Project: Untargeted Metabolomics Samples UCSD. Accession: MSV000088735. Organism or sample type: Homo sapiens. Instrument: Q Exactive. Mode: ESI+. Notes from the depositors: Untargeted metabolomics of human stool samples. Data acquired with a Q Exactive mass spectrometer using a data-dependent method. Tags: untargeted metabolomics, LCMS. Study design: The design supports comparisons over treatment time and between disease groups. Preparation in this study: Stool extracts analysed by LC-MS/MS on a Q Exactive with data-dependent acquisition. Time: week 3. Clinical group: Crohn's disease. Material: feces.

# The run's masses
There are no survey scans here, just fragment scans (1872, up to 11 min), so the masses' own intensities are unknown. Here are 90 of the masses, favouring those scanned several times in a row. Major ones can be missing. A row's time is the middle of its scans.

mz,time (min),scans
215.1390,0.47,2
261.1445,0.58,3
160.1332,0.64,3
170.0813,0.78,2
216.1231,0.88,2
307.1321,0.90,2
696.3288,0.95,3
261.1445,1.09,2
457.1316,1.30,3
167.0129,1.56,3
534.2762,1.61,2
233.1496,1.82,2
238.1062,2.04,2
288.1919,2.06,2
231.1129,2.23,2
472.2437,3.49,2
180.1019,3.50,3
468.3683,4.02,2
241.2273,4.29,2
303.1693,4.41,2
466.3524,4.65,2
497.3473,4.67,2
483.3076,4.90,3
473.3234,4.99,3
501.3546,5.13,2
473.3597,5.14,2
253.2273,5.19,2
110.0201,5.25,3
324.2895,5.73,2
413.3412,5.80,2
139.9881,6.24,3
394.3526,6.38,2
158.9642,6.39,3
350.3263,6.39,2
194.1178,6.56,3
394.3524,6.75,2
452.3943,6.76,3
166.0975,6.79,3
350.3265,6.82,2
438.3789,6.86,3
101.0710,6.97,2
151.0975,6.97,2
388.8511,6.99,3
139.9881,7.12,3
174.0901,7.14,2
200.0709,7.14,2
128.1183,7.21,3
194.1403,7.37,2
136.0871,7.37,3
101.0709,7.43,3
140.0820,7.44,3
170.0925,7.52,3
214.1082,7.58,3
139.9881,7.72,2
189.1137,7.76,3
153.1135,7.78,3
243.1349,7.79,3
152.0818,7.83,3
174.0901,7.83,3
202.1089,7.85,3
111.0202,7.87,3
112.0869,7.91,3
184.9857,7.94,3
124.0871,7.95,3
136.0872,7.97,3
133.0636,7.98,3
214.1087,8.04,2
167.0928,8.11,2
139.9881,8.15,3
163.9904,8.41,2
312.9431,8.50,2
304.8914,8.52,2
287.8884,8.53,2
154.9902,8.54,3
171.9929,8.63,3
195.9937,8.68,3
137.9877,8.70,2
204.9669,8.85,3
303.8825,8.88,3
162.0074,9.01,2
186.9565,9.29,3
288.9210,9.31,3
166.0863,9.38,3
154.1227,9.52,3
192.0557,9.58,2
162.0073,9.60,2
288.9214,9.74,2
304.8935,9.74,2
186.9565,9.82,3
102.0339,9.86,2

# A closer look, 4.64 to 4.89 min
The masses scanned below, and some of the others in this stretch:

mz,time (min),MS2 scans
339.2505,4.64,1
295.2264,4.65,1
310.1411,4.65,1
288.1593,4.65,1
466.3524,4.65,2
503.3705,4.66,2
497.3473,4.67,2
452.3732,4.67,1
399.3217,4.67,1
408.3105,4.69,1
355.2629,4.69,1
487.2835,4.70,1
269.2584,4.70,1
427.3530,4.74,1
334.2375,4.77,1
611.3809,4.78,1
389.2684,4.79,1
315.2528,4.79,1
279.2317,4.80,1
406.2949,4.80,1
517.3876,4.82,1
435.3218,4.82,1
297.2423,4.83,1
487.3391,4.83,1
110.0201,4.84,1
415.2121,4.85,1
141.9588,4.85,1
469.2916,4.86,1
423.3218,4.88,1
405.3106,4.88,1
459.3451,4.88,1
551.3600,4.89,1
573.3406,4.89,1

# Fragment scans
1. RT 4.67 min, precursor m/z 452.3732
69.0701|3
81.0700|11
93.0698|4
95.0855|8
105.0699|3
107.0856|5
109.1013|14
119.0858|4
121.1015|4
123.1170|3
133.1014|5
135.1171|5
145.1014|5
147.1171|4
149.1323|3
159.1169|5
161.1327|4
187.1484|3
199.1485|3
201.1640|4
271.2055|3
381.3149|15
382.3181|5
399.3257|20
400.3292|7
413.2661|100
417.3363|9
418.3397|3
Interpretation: Ion formula probably C27H50NO4+. Some main peaks are unassigned, so the spectrum may be mixed.

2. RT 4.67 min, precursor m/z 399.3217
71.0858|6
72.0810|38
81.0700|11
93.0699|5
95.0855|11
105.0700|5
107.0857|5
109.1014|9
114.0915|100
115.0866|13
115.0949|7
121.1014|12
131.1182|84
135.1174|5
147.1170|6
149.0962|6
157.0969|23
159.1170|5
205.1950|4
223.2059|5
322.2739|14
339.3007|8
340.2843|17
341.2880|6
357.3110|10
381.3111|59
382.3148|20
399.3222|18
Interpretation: The ion is C22H43N2O4+. Confidence 0.97.
Peak assignments:
m/z 71.0858 C5H11+
m/z 72.0810 C4H10N+
m/z 81.0700 C6H9+
m/z 93.0699 C7H9+
m/z 95.0855 C7H11+
m/z 105.0700 C8H9+
m/z 107.0857 C8H11+
m/z 109.1014 C8H13+
m/z 114.0915 C6H12NO+
m/z 115.0866 C5H11N2O+
m/z 121.1014 C9H13+
m/z 131.1182 C6H15N2O+
m/z 135.1174 C10H15+
m/z 147.1170 C11H15+
m/z 149.0962 C10H13O+
m/z 157.0969 C7H13N2O2+
m/z 159.1170 C12H15+
m/z 205.1950 C15H25+ (C7H18N2O4 lost)
m/z 223.2059 C15H27O+ (C7H16N2O3 lost)
m/z 322.2739 C20H36NO2+ (C2H7NO2 lost)
m/z 339.3007 C20H39N2O2+ (C2H4O2 lost)
m/z 340.2843 C20H38NO3+ (C2H5NO lost)
m/z 357.3110 C20H41N2O3+ (C2H2O lost)
m/z 381.3111 C22H41N2O3+ (H2O lost)
m/z 399.3222 C22H43N2O4+ precursor

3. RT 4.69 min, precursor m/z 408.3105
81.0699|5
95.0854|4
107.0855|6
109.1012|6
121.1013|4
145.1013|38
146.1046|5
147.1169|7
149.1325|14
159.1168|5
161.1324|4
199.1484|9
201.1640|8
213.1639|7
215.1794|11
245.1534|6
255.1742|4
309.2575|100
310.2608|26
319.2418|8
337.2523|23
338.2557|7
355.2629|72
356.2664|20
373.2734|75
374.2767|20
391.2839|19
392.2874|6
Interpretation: Formula C24H38O4, ion [M+NH4]+. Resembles 12-Ketolithocholic acid (CC(CCC(=O)O)C1CCC2C3CCC4CC(O)CCC4(C)C3CC(=O)C12C) but not peak for peak; possibly an isomer.
Peak assignments:
m/z 81.0699 C6H9+
m/z 95.0854 C7H11+
m/z 107.0855 C8H11+
m/z 109.1012 C8H13+
m/z 121.1013 C9H13+
m/z 145.1013 C11H13+
m/z 147.1169 C11H15+
m/z 149.1325 C11H17+
m/z 159.1168 C12H15+
m/z 161.1324 C12H17+
m/z 199.1484 C15H19+
m/z 201.1640 C15H21+
m/z 213.1639 C16H21+
m/z 215.1794 C16H23+ (C8H19NO4 lost)
m/z 309.2575 C23H33+
m/z 337.2523 C24H33O+
m/z 355.2629 C24H35O2+ (2 H2O + NH3 lost)
m/z 373.2734 C24H37O3+ (H2O + NH3 lost)
m/z 391.2839 C24H39O4+ (NH3 lost)

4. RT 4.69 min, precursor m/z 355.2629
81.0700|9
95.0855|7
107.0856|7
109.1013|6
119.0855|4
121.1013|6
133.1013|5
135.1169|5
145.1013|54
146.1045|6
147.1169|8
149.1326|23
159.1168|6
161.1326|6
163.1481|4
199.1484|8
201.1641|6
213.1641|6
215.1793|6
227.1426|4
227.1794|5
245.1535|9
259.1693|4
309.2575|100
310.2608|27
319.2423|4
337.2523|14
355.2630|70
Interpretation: Elutes with scan 3, and together they fit one molecule, C24H38O4, as [M+NH4]+ there and [M+H-2H2O]+ here. So this ion is probably C24H35O2+.
Peak assignments:
m/z 81.0700 C6H9+
m/z 95.0855 C7H11+
m/z 107.0856 C8H11+
m/z 109.1013 C8H13+
m/z 119.0855 C9H11+
m/z 121.1013 C9H13+
m/z 133.1013 C10H13+
m/z 135.1169 C10H15+
m/z 145.1013 C11H13+
m/z 147.1169 C11H15+
m/z 149.1326 C11H17+
m/z 159.1168 C12H15+ (C12H20O2 lost)
m/z 161.1326 C12H17+ (C12H18O2 lost)
m/z 163.1481 C12H19+ (C12H16O2 lost)
m/z 199.1484 C15H19+ (C9H16O2 lost)
m/z 201.1641 C15H21+ (C9H14O2 lost)
m/z 213.1641 C16H21+ (C8H14O2 lost)
m/z 215.1793 C16H23+ (C8H12O2 lost)
m/z 227.1426 C16H19O+ (C8H16O lost)
m/z 227.1794 C17H23+ (C7H12O2 lost)
m/z 245.1535 C16H21O2+ (C8H14 lost)
m/z 259.1693 C17H23O2+ (C7H12 lost)
m/z 309.2575 C23H33+ (CH2O2 lost)
m/z 319.2423 C24H31+ (2 H2O lost)
m/z 337.2523 C24H33O+ (H2O lost)
m/z 355.2630 C24H35O2+ precursor

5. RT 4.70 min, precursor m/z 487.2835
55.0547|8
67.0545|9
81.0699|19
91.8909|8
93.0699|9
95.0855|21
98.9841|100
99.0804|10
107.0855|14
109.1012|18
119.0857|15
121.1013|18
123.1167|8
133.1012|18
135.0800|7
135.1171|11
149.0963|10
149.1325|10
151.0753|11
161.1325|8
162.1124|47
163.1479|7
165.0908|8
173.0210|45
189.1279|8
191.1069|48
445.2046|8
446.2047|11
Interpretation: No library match. No formula scored well. Fragments with one fitting formula: 163.1479 C12H19+, 162.1124 C7H16NO3+, 161.1325 C12H17+, 149.1325 C11H17+, 149.0963 C10H13O+, 135.1171 C10H15+, 133.1012 C10H13+, 123.1167 C9H15+, 121.1013 C9H13+, 119.0857 C9H11+, 109.1012 C8H13+, 107.0855 C8H11+, 99.0804 C6H11O+, 95.0855 C7H11+, 93.0699 C7H9+, 81.0699 C6H9+, 67.0545 C5H7+, 55.0547 C4H7+.

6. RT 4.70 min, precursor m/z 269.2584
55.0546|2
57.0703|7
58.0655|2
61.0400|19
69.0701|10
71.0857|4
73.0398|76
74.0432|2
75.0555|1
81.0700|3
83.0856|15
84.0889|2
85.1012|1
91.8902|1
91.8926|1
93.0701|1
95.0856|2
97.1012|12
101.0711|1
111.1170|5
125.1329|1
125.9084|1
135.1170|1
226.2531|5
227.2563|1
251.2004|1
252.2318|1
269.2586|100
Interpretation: Likely formula C16H32N2O ([M+H]+, ion C16H33N2O+). Confidence 0.81.
Peak assignments:
m/z 57.0703 C4H9+
m/z 69.0701 C5H9+
m/z 71.0857 C5H11+ (C11H22N2O lost)
m/z 73.0398 C2H5N2O+ (C14H28 lost)
m/z 83.0856 C6H11+ (C10H22N2O lost)
m/z 97.1012 C7H13+ (C9H20N2O lost)
m/z 111.1170 C8H15+ (C8H18N2O lost)
m/z 226.2531 C15H32N+ (HNCO lost)
m/z 269.2586 C16H33N2O+ precursor

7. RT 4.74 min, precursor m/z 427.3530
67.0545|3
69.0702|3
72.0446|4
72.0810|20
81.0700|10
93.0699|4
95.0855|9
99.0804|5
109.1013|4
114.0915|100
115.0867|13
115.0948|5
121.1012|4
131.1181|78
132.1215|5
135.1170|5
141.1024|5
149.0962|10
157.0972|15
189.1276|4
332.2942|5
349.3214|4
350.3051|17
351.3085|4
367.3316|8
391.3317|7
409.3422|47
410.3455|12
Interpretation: Likely formula C24H46N2O4 ([M+H]+, ion C24H47N2O4+). Confidence 0.96.
Peak assignments:
m/z 72.0446 C3H6NO+
m/z 72.0810 C4H10N+
m/z 81.0700 C6H9+
m/z 95.0855 C7H11+
m/z 99.0804 C6H11O+
m/z 109.1013 C8H13+
m/z 114.0915 C6H12NO+
m/z 115.0867 C5H11N2O+
m/z 121.1012 C9H13+
m/z 131.1181 C6H15N2O+
m/z 135.1170 C10H15+
m/z 141.1024 C7H13N2O+
m/z 149.0962 C10H13O+
m/z 157.0972 C7H13N2O2+
m/z 332.2942 C22H38NO+
m/z 350.3051 C22H40NO2+ (C2H7NO2 lost)
m/z 367.3316 C22H43N2O2+ (C2H4O2 lost)
m/z 391.3317 C24H43N2O2+ (2 H2O lost)
m/z 409.3422 C24H45N2O3+ (H2O lost)

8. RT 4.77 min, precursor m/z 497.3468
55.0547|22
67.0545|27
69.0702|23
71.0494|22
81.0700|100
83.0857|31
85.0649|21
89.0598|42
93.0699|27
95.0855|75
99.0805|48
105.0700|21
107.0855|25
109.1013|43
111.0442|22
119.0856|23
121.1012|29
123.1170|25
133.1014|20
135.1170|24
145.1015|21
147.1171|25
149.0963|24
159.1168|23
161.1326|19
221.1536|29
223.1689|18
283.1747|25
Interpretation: Ion formula probably C28H49O7+. A better scan would help confirm this. Confidence 0.71.
Peak assignments:
m/z 55.0547 C4H7+
m/z 67.0545 C5H7+
m/z 69.0702 C5H9+
m/z 71.0494 C4H7O+
m/z 81.0700 C6H9+
m/z 83.0857 C6H11+
m/z 85.0649 C5H9O+
m/z 93.0699 C7H9+
m/z 95.0855 C7H11+
m/z 99.0805 C6H11O+
m/z 105.0700 C8H9+
m/z 107.0855 C8H11+
m/z 109.1013 C8H13+
m/z 111.0442 C6H7O2+
m/z 119.0856 C9H11+
m/z 121.1012 C9H13+
m/z 123.1170 C9H15+
m/z 133.1014 C10H13+
m/z 135.1170 C10H15+
m/z 145.1015 C11H13+
m/z 147.1171 C11H15+
m/z 149.0963 C10H13O+
m/z 159.1168 C12H15+
m/z 161.1326 C12H17+
m/z 221.1536 C14H21O2+
m/z 223.1689 C14H23O2+
m/z 283.1747 C12H27O7+

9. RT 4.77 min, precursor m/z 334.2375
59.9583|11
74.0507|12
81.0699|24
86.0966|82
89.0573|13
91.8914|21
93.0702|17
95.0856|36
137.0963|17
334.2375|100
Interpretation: The ion is C20H32NO3+. Confidence 0.98.
Peak assignments:
m/z 81.0699 C6H9+
m/z 86.0966 C5H12N+
m/z 93.0702 C7H9+
m/z 95.0856 C7H11+
m/z 137.0963 C9H13O+ (C11H19NO2 lost)
m/z 334.2375 C20H32NO3+ precursor

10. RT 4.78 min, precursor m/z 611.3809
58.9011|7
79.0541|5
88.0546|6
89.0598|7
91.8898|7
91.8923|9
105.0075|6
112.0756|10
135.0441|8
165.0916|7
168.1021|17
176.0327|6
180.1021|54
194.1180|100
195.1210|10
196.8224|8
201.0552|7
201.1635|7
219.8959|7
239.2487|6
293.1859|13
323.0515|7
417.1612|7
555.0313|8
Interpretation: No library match. No formula scored well. Fragments with one fitting formula: 165.0916 C10H13O2+, 112.0756 C6H10NO+, 89.0598 C4H9O2+, 79.0541 C6H7+.

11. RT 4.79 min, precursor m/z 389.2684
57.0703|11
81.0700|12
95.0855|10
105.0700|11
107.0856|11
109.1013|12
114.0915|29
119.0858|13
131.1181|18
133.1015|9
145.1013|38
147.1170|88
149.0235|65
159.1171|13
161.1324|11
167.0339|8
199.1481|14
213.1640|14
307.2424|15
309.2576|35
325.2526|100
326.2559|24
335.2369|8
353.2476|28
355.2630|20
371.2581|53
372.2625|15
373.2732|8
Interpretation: The ion is C24H37O4+. Confidence 1.00. Class: Steroids and steroid derivatives.
Peak assignments:
m/z 57.0703 C4H9+
m/z 81.0700 C6H9+
m/z 95.0855 C7H11+
m/z 105.0700 C8H9+
m/z 107.0856 C8H11+
m/z 109.1013 C8H13+
m/z 119.0858 C9H11+
m/z 133.1015 C10H13+
m/z 145.1013 C11H13+
m/z 147.1170 C11H15+
m/z 149.0235 C8H5O3+
m/z 159.1171 C12H15+
m/z 161.1324 C12H17+
m/z 167.0339 C8H7O4+
m/z 199.1481 C15H19+ (C9H18O4 lost)
m/z 213.1640 C16H21+ (C8H16O4 lost)
m/z 307.2424 C23H31+
m/z 309.2576 C23H33+ (CH4O4 lost)
m/z 325.2526 C23H33O+ (CH2O2 + H2O lost)
m/z 335.2369 C24H31O+ (3 H2O lost)
m/z 353.2476 C24H33O2+ (2 H2O lost)
m/z 371.2581 C24H35O3+ (H2O lost)

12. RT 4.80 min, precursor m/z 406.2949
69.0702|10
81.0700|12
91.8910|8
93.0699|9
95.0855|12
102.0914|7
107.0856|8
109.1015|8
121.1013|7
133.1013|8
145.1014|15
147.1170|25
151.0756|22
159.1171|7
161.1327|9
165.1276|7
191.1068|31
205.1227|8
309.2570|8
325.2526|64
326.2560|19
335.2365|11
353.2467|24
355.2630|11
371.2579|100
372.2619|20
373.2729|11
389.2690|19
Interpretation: The ion is C24H40NO4+. Confidence 1.00.
Peak assignments:
m/z 69.0702 C5H9+
m/z 81.0700 C6H9+
m/z 93.0699 C7H9+
m/z 95.0855 C7H11+
m/z 107.0856 C8H11+
m/z 109.1015 C8H13+
m/z 121.1013 C9H13+
m/z 133.1013 C10H13+
m/z 145.1014 C11H13+
m/z 147.1170 C11H15+
m/z 151.0756 C9H11O2+
m/z 159.1171 C12H15+
m/z 161.1327 C12H17+
m/z 165.1276 C11H17O+
m/z 191.1068 C12H15O2+
m/z 205.1227 C13H17O2+
m/z 309.2570 C23H33+
m/z 325.2526 C23H33O+
m/z 335.2365 C24H31O+
m/z 353.2467 C24H33O2+ (2 H2O + NH3 lost)
m/z 371.2579 C24H35O3+ (H2O + NH3 lost)
m/z 389.2690 C24H37O4+ (NH3 lost)

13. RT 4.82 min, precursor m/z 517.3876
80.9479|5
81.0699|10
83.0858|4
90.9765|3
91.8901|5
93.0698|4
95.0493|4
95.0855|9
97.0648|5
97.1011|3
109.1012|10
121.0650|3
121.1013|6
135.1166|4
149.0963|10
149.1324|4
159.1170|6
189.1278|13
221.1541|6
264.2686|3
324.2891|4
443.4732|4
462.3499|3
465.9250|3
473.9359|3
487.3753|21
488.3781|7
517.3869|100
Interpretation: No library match. No formula scored well. Fragments with one fitting formula: 159.1170 C12H15+, 149.1324 C11H17+, 149.0963 C10H13O+, 135.1166 C10H15+, 121.1013 C9H13+, 121.0650 C8H9O+, 109.1012 C8H13+, 97.1011 C7H13+, 97.0648 C6H9O+, 95.0855 C7H11+, 95.0493 C6H7O+, 93.0698 C7H9+, 83.0858 C6H11+, 81.0699 C6H9+.

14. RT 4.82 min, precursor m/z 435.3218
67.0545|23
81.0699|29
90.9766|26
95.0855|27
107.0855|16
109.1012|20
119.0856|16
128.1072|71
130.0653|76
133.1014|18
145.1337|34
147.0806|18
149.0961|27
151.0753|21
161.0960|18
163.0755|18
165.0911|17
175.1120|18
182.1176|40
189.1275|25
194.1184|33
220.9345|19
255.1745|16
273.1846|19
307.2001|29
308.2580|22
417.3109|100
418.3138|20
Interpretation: The ion is C25H43N2O4+. Confidence 0.93.
Peak assignments:
m/z 67.0545 C5H7+
m/z 81.0699 C6H9+
m/z 95.0855 C7H11+
m/z 107.0855 C8H11+
m/z 109.1012 C8H13+
m/z 119.0856 C9H11+
m/z 128.1072 C7H14NO+
m/z 130.0653 C9H8N+
m/z 133.1014 C10H13+
m/z 145.1337 C7H17N2O+
m/z 147.0806 C10H11O+
m/z 149.0961 C10H13O+
m/z 151.0753 C9H11O2+
m/z 161.0960 C11H13O+
m/z 163.0755 C10H11O2+
m/z 165.0911 C10H13O2+
m/z 175.1120 C12H15O+
m/z 182.1176 C10H16NO2+
m/z 189.1275 C13H17O+
m/z 194.1184 C11H16NO2+
m/z 273.1846 C18H25O2+ (C7H18N2O2 lost)
m/z 308.2580 C19H34NO2+ (C6H9NO2 lost)
m/z 417.3109 C25H41N2O3+ (H2O lost)

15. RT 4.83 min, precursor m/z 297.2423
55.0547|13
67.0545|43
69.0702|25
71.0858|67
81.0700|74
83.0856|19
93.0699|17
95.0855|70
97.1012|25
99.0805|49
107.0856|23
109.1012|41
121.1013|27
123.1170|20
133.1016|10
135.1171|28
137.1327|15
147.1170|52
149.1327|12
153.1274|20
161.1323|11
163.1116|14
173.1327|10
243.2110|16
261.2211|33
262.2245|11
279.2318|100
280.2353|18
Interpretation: The ion is C18H33O3+. Confidence 1.00.
Peak assignments:
m/z 55.0547 C4H7+
m/z 67.0545 C5H7+
m/z 69.0702 C5H9+
m/z 71.0858 C5H11+
m/z 81.0700 C6H9+
m/z 83.0856 C6H11+
m/z 93.0699 C7H9+
m/z 95.0855 C7H11+
m/z 97.1012 C7H13+
m/z 99.0805 C6H11O+ (C12H22O2 lost)
m/z 107.0856 C8H11+ (C10H22O3 lost)
m/z 109.1012 C8H13+ (C10H20O3 lost)
m/z 121.1013 C9H13+ (C9H20O3 lost)
m/z 123.1170 C9H15+ (C9H18O3 lost)
m/z 133.1016 C10H13+
m/z 135.1171 C10H15+ (C8H18O3 lost)
m/z 137.1327 C10H17+ (C8H16O3 lost)
m/z 147.1170 C11H15+
m/z 149.1327 C11H17+ (C7H16O3 lost)
m/z 153.1274 C10H17O+ (C8H16O2 lost)
m/z 161.1323 C12H17+
m/z 163.1116 C11H15O+
m/z 243.2110 C18H27+ (3 H2O lost)
m/z 261.2211 C18H29O+ (2 H2O lost)
m/z 279.2318 C18H31O2+ (H2O lost)

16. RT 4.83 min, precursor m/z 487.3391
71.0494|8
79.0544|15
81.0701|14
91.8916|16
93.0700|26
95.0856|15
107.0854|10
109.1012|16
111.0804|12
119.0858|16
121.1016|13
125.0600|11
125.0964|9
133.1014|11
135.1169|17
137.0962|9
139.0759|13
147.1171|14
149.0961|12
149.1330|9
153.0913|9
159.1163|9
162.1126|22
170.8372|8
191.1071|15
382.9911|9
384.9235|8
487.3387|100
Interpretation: Ion formula probably C28H48NaO5+. This ion alone may not settle the call. Confidence 0.66.
Peak assignments:
m/z 71.0494 C4H7O+
m/z 79.0544 C6H7+
m/z 81.0701 C6H9+
m/z 93.0700 C7H9+
m/z 95.0856 C7H11+
m/z 107.0854 C8H11+
m/z 109.1012 C8H13+
m/z 111.0804 C7H11O+
m/z 119.0858 C9H11+
m/z 121.1016 C9H13+
m/z 125.0600 C7H9O2+
m/z 125.0964 C8H13O+
m/z 133.1014 C10H13+
m/z 135.1169 C10H15+
m/z 137.0962 C9H13O+
m/z 139.0759 C8H11O2+
m/z 147.1171 C11H15+
m/z 149.0961 C10H13O+
m/z 149.1330 C11H17+
m/z 153.0913 C9H13O2+
m/z 159.1163 C12H15+
m/z 191.1071 C12H15O2+
m/z 487.3387 C28H48NaO5+ precursor

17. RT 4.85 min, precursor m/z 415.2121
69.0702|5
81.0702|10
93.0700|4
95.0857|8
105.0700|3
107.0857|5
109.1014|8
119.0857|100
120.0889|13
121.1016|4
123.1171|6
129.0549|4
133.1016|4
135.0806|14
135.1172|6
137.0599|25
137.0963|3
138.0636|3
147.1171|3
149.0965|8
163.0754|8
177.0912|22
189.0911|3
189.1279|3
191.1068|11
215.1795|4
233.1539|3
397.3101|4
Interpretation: Ion formula probably C24H31O6+. Confidence 0.70.
Peak assignments:
m/z 69.0702 C5H9+
m/z 81.0702 C6H9+
m/z 93.0700 C7H9+
m/z 95.0857 C7H11+
m/z 107.0857 C8H11+
m/z 109.1014 C8H13+
m/z 119.0857 C9H11+
m/z 121.1016 C9H13+
m/z 123.1171 C9H15+
m/z 133.1016 C10H13+
m/z 135.0806 C9H11O+
m/z 135.1172 C10H15+
m/z 137.0599 C8H9O2+
m/z 149.0965 C10H13O+
m/z 163.0754 C10H11O2+
m/z 177.0912 C11H13O2+
m/z 191.1068 C12H15O2+

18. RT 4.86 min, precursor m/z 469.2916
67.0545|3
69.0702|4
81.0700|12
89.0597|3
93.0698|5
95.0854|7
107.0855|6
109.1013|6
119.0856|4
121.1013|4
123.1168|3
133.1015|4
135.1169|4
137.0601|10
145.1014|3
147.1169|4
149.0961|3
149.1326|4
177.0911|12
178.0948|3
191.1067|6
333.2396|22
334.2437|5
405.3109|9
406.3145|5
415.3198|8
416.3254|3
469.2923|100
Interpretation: Ion formula probably C27H42NaO5+. This ion alone may not settle the call. Confidence 0.85.
Peak assignments:
m/z 67.0545 C5H7+
m/z 69.0702 C5H9+
m/z 81.0700 C6H9+
m/z 93.0698 C7H9+
m/z 95.0854 C7H11+
m/z 107.0855 C8H11+
m/z 109.1013 C8H13+
m/z 119.0856 C9H11+
m/z 121.1013 C9H13+
m/z 123.1168 C9H15+
m/z 133.1015 C10H13+
m/z 135.1169 C10H15+
m/z 137.0601 C8H9O2+
m/z 145.1014 C11H13+
m/z 147.1169 C11H15+
m/z 149.0961 C10H13O+
m/z 149.1326 C11H17+
m/z 177.0911 C11H13O2+
m/z 191.1067 C12H15O2+
m/z 333.2396 C19H34NaO3+ (C8H8O2 lost)
m/z 469.2923 C27H42NaO5+ precursor

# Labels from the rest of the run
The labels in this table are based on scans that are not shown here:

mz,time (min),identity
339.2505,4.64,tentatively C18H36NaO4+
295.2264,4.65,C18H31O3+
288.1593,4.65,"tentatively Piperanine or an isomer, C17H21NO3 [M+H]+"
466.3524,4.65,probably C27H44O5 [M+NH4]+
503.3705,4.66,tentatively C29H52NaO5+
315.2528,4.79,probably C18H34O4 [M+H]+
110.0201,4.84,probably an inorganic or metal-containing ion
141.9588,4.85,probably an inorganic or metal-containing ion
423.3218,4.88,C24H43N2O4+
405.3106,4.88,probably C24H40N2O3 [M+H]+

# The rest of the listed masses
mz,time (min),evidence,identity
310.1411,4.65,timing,probably [M+Na]+ of the molecule that gives 288.1593 (tentatively Piperanine or an isomer)
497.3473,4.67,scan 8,tentatively C28H49O7+
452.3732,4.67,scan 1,tentatively C27H50NO4+ (the spectrum may be mixed)
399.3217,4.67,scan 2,C22H43N2O4+
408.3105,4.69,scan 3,"tentatively 12-Ketolithocholic acid or an isomer, C24H38O4 [M+NH4]+"
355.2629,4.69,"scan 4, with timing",probably [M+H-2H2O]+ of the molecule that gives 408.3105 (tentatively 12-Ketolithocholic acid or an isomer)
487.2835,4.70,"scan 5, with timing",probably [M+K]+ of the molecule that gives 466.3524 (C27H44O5)
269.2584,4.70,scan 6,probably C16H32N2O [M+H]+
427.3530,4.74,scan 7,probably C24H46N2O4 [M+H]+
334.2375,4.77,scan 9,C20H32NO3+
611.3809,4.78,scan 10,unknown
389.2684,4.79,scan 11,C24H37O4+
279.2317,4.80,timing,probably [M+H-2H2O]+ of the molecule that gives 315.2528 (C18H34O4)
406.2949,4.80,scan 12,C24H40NO4+
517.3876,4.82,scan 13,unknown
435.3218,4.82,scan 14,C25H43N2O4+
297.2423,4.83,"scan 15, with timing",probably [M+H-H2O]+ of the molecule that gives 315.2528 (C18H34O4)
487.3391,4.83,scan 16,tentatively C28H48NaO5+
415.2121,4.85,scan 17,tentatively C24H31O6+
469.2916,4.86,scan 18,tentatively C27H42NaO5+
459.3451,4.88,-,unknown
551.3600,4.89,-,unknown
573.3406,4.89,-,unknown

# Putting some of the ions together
- At 4.65 min, 2 masses probably come from one molecule, tentatively Piperanine or an isomer (C17H21NO3): 288.1593 [M+H]+ and 310.1411 [M+Na]+.
- At 4.65 min, 2 masses probably come from one molecule, C27H44O5: 466.3524 [M+NH4]+ and 487.2835 [M+K]+.
- At 4.69 min, 2 masses probably come from one molecule, tentatively 12-Ketolithocholic acid or an isomer (C24H38O4): 408.3105 [M+NH4]+ and 355.2629 [M+H-2H2O]+.
- At 4.79 min, 3 masses probably come from one molecule, C18H34O4: 315.2528 [M+H]+, 297.2423 [M+H-H2O]+ and 279.2317 [M+H-2H2O]+.